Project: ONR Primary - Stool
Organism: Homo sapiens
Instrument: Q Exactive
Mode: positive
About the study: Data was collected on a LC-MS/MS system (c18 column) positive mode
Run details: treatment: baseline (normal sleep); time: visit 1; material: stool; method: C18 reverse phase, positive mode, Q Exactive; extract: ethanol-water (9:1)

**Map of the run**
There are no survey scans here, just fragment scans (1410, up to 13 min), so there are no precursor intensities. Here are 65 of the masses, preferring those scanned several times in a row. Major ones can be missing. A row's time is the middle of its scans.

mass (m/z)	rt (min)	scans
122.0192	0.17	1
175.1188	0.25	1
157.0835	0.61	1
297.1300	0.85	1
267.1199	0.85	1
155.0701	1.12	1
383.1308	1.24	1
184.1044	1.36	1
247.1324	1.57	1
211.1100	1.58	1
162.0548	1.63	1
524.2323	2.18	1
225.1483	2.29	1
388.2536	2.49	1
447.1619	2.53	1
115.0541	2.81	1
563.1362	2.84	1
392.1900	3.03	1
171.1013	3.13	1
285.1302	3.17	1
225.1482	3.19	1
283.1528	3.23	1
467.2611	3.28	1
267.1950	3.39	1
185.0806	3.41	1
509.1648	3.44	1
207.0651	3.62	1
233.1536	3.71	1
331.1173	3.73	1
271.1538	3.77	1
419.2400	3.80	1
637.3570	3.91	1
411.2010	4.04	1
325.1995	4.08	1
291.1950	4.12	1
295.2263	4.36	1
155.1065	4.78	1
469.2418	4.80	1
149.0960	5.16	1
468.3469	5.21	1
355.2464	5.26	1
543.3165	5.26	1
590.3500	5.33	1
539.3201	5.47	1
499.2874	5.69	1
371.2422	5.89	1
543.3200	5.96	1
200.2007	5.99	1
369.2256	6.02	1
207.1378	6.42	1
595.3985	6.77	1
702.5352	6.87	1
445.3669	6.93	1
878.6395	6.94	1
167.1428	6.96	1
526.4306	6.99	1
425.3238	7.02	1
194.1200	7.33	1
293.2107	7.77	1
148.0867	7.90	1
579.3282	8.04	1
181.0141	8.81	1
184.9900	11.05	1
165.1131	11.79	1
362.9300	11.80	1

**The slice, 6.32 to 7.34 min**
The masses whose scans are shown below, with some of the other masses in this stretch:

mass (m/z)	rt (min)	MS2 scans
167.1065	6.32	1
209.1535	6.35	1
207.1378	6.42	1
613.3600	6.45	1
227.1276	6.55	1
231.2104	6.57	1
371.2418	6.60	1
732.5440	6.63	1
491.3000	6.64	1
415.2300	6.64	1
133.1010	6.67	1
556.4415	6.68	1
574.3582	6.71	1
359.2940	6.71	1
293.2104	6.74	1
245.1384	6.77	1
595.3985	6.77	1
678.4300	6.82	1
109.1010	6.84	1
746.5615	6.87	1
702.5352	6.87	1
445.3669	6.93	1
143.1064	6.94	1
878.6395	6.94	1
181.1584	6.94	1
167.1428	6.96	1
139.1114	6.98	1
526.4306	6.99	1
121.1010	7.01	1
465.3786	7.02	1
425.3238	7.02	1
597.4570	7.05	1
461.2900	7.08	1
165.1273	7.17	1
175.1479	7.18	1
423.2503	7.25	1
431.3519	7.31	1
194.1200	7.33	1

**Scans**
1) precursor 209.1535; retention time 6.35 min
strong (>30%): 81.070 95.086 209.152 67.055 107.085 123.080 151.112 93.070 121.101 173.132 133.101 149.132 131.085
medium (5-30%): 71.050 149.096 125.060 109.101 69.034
Composition C13H21O2+; not identified further.
Peaks:
- 209.152: C13H21O2+ (precursor)
- 173.132: C13H17+
- 151.112: C10H15O+
- 149.132: C11H17+
- 149.096: C10H13O+
- 133.101: C10H13+
- 131.085: C10H11+
- 125.060: C7H9O2+
- 123.080: C8H11O+
- 121.101: C9H13+
- 109.101: C8H13+
- 107.085: C8H11+
- 95.086: C7H11+
- 93.070: C7H9+
- 81.070: C6H9+
- 71.050: C4H7O+
- 69.034: C4H5O+
- 67.055: C5H7+

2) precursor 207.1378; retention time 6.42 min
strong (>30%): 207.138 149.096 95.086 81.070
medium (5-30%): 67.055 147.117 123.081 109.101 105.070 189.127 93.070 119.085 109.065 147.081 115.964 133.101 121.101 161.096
Composition C13H19O2+; not identified further.
Peaks:
- 207.138: C13H19O2+ (precursor)
- 189.127: C13H17O+
- 161.096: C11H13O+
- 149.096: C10H13O+
- 147.117: C11H15+
- 147.081: C10H11O+
- 133.101: C10H13+
- 123.081: C8H11O+
- 121.101: C9H13+
- 119.085: C9H11+
- 109.101: C8H13+
- 109.065: C7H9O+
- 105.070: C8H9+
- 95.086: C7H11+
- 93.070: C7H9+
- 81.070: C6H9+
- 67.055: C5H7+

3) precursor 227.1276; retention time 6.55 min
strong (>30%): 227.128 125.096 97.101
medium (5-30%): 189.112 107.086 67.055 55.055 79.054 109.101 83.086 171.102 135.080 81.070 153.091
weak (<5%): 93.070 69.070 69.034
Composition C12H19O4+; not identified further.
Peaks:
- 227.128: C12H19O4+ (precursor)
- 189.112: C9H17O4+
- 171.102: C9H15O3+
- 153.091: C9H13O2+
- 135.080: C9H11O+
- 125.096: C8H13O+
- 109.101: C8H13+
- 107.086: C8H11+
- 97.101: C7H13+
- 93.070: C7H9+
- 83.086: C6H11+
- 81.070: C6H9+
- 79.054: C6H7+
- 69.070: C5H9+
- 69.034: C4H5O+
- 67.055: C5H7+
- 55.055: C4H7+

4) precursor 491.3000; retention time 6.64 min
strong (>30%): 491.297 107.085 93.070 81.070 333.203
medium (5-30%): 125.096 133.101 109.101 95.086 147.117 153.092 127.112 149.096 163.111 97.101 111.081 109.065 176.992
Small ions: 163.111 C11H15O+, 149.096 C10H13O+, 147.117 C11H15+, 133.101 C10H13+, 127.112 C8H15O+, 125.096 C8H13O+, 111.081 C7H11O+, 109.101 C8H13+, 109.065 C7H9O+, 107.085 C8H11+, 97.101 C7H13+, 95.086 C7H11+, 93.070 C7H9+, 81.070 C6H9+. No confident formula. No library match.

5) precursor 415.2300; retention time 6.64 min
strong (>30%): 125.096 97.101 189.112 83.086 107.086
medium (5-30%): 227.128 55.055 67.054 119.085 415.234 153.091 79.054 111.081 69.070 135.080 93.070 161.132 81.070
Composition C21H35O8+; not identified further.
Peaks:
- 415.234: C21H35O8+ (precursor)
- 227.128: C12H19O4+
- 189.112: C9H17O4+
- 161.132: C12H17+
- 153.091: C9H13O2+
- 135.080: C9H11O+
- 125.096: C8H13O+
- 119.085: C9H11+
- 111.081: C7H11O+
- 107.086: C8H11+
- 97.101: C7H13+
- 93.070: C7H9+
- 83.086: C6H11+
- 81.070: C6H9+
- 79.054: C6H7+
- 69.070: C5H9+
- 67.054: C5H7+
- 55.055: C4H7+

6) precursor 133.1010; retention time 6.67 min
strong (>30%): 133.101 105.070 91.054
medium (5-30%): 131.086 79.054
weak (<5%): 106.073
Composition C10H13+; not identified further.
Peaks:
- 133.101: C10H13+ (precursor)
- 105.070: C8H9+
- 91.054: C7H7+
- 79.054: C6H7+

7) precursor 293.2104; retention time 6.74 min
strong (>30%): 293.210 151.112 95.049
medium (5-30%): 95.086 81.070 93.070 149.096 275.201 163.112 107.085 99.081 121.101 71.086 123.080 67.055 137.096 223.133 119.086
Composition C18H29O3+; not identified further.
Peaks:
- 293.210: C18H29O3+ (precursor)
- 275.201: C18H27O2+
- 223.133: C13H19O3+
- 163.112: C11H15O+
- 151.112: C10H15O+
- 149.096: C10H13O+
- 137.096: C9H13O+
- 123.080: C8H11O+
- 121.101: C9H13+
- 119.086: C9H11+
- 107.085: C8H11+
- 99.081: C6H11O+
- 95.086: C7H11+
- 95.049: C6H7O+
- 93.070: C7H9+
- 81.070: C6H9+
- 71.086: C5H11+
- 67.055: C5H7+

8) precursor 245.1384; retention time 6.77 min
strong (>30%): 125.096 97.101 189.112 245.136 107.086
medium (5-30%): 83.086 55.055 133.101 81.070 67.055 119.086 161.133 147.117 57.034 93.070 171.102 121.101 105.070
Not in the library, but it fragments like Diethyl 2-methyl-3-oxosuccinate (CCOC(=O)C(=O)C(C)C(=O)OCC) offset by +42.0470 = +C3H6. (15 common, 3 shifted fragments) Formula C12H20O5, [M+H]+. The scaffold is a hypothesis.
Peaks:
- 245.136: C12H21O5+ (precursor)
- 189.112: C9H17O4+
- 171.102: C9H15O3+
- 125.096: C8H13O+
- 121.101: C9H13+
- 107.086: C8H11+
- 97.101: C7H13+
- 93.070: C7H9+
- 83.086: C6H11+
- 81.070: C6H9+
- 67.055: C5H7+
- 57.034: C3H5O+
- 55.055: C4H7+

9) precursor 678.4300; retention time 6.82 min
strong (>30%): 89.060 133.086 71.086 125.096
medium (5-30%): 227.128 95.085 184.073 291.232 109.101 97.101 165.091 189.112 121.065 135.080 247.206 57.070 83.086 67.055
Small ions: 165.091 C10H13O2+, 135.080 C9H11O+, 133.086 C6H13O3+, 125.096 C8H13O+, 121.065 C8H9O+, 109.101 C8H13+, 97.101 C7H13+, 95.085 C7H11+, 89.060 C4H9O2+, 83.086 C6H11+, 71.086 C5H11+, 67.055 C5H7+, 57.070 C4H9+. No confident formula. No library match.

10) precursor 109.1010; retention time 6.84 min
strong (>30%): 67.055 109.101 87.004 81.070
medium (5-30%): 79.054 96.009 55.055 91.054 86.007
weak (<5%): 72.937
Composition C8H13+; not identified further.
Peaks:
- 109.101: C8H13+ (precursor)
- 81.070: C6H9+
- 79.054: C6H7+
- 67.055: C5H7+
- 55.055: C4H7+

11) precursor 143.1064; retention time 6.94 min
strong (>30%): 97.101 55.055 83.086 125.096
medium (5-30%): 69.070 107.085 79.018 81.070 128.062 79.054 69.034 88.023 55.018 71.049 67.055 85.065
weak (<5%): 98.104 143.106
C8H15O2+; most likely C8H14O2 as [M+H]+. No structure assigned.
Peaks:
- 143.106: C8H15O2+ (precursor)
- 125.096: C8H13O+
- 107.085: C8H11+
- 97.101: C7H13+
- 85.065: C5H9O+
- 83.086: C6H11+
- 81.070: C6H9+
- 79.054: C6H7+
- 71.049: C4H7O+
- 69.070: C5H9+
- 69.034: C4H5O+
- 67.055: C5H7+
- 55.055: C4H7+
- 55.018: C3H3O+
Candidates for C8H14O2 [M+H]+, with the chance of each:
- CCCC1CCCC(=O)O1 (0.26)
- gamma-Octanolactone, CCCCC1CCC(=O)O1 (0.13)
- 6,6-dimethyloxepan-2-one, CC1(C)CCCC(=O)OC1 (0.03)
- not listed (0.58)

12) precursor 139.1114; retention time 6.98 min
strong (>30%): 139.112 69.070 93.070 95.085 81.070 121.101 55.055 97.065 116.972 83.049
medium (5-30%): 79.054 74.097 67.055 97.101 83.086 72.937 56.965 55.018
Composition C9H15O+; not identified further.
Peaks:
- 139.112: C9H15O+ (precursor)
- 121.101: C9H13+
- 97.101: C7H13+
- 97.065: C6H9O+
- 95.085: C7H11+
- 93.070: C7H9+
- 83.086: C6H11+
- 83.049: C5H7O+
- 81.070: C6H9+
- 79.054: C6H7+
- 69.070: C5H9+
- 67.055: C5H7+
- 55.055: C4H7+
- 55.018: C3H3O+
Candidates, with the chance of each:
- Trans,cis-2,6-Nonadienal, CCC=CCCC=CC=O as [M+H]+ (0.06)
- 4-Hydroxynonenal, CCCCCC(O)C=CC=O as [M+H-H2O]+ (0.05)
- 2-prop-2-enylcyclohexan-1-one, C=CCC1CCCCC1=O as [M+H]+ (0.03)
- not listed (0.86)

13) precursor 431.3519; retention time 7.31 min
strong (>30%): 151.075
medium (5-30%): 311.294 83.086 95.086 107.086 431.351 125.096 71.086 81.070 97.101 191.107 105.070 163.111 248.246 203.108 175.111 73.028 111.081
Tentative composition C28H47O3+.
Peaks:
- 431.351: C28H47O3+ (precursor)
- 311.294: C20H39O2+
- 191.107: C12H15O2+
- 175.111: C12H15O+
- 163.111: C11H15O+
- 151.075: C9H11O2+
- 125.096: C8H13O+
- 111.081: C7H11O+
- 107.086: C8H11+
- 105.070: C8H9+
- 97.101: C7H13+
- 95.086: C7H11+
- 83.086: C6H11+
- 81.070: C6H9+
- 73.028: C3H5O2+
- 71.086: C5H11+

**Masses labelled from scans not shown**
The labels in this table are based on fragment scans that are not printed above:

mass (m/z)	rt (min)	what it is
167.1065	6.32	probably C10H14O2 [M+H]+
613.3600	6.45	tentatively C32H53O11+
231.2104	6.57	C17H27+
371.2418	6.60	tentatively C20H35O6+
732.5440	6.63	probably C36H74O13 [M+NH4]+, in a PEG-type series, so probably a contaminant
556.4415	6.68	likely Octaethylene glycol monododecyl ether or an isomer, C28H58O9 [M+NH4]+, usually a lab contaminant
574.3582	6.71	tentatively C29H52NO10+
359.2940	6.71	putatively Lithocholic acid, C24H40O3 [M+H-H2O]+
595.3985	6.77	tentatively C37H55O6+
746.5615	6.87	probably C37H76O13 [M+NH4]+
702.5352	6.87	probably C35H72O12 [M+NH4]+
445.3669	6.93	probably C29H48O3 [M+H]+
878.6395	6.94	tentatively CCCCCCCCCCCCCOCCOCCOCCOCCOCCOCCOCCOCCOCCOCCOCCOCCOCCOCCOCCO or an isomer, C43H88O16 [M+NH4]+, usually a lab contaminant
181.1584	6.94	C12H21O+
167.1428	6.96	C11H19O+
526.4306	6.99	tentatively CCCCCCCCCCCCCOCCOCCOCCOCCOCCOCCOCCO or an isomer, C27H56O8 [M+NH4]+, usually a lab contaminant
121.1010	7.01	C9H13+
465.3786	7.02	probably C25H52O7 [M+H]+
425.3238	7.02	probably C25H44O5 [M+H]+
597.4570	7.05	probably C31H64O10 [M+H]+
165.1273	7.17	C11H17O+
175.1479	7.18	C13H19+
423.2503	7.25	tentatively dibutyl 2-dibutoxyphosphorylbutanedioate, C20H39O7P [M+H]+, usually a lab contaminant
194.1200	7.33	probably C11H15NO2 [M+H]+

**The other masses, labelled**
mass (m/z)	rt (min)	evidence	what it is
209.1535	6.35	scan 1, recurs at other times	C13H21O2+ (perhaps background, or a peak's tail)
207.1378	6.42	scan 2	C13H19O2+
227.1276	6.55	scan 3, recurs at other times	C12H19O4+ (perhaps background, or a peak's tail)
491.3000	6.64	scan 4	unknown
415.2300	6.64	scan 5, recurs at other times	C21H35O8+ (perhaps background, or a peak's tail)
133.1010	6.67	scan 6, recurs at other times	C10H13+ (perhaps background, or a peak's tail)
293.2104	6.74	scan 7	C18H29O3+
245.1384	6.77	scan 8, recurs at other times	probably C12H20O5 [M+H]+ (perhaps background, or a peak's tail)
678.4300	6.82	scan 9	unknown
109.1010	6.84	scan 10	C8H13+
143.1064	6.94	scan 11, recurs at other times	probably C8H14O2 [M+H]+ (perhaps background, or a peak's tail)
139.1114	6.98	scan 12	C9H15O+
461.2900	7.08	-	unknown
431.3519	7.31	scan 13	tentatively C28H47O3+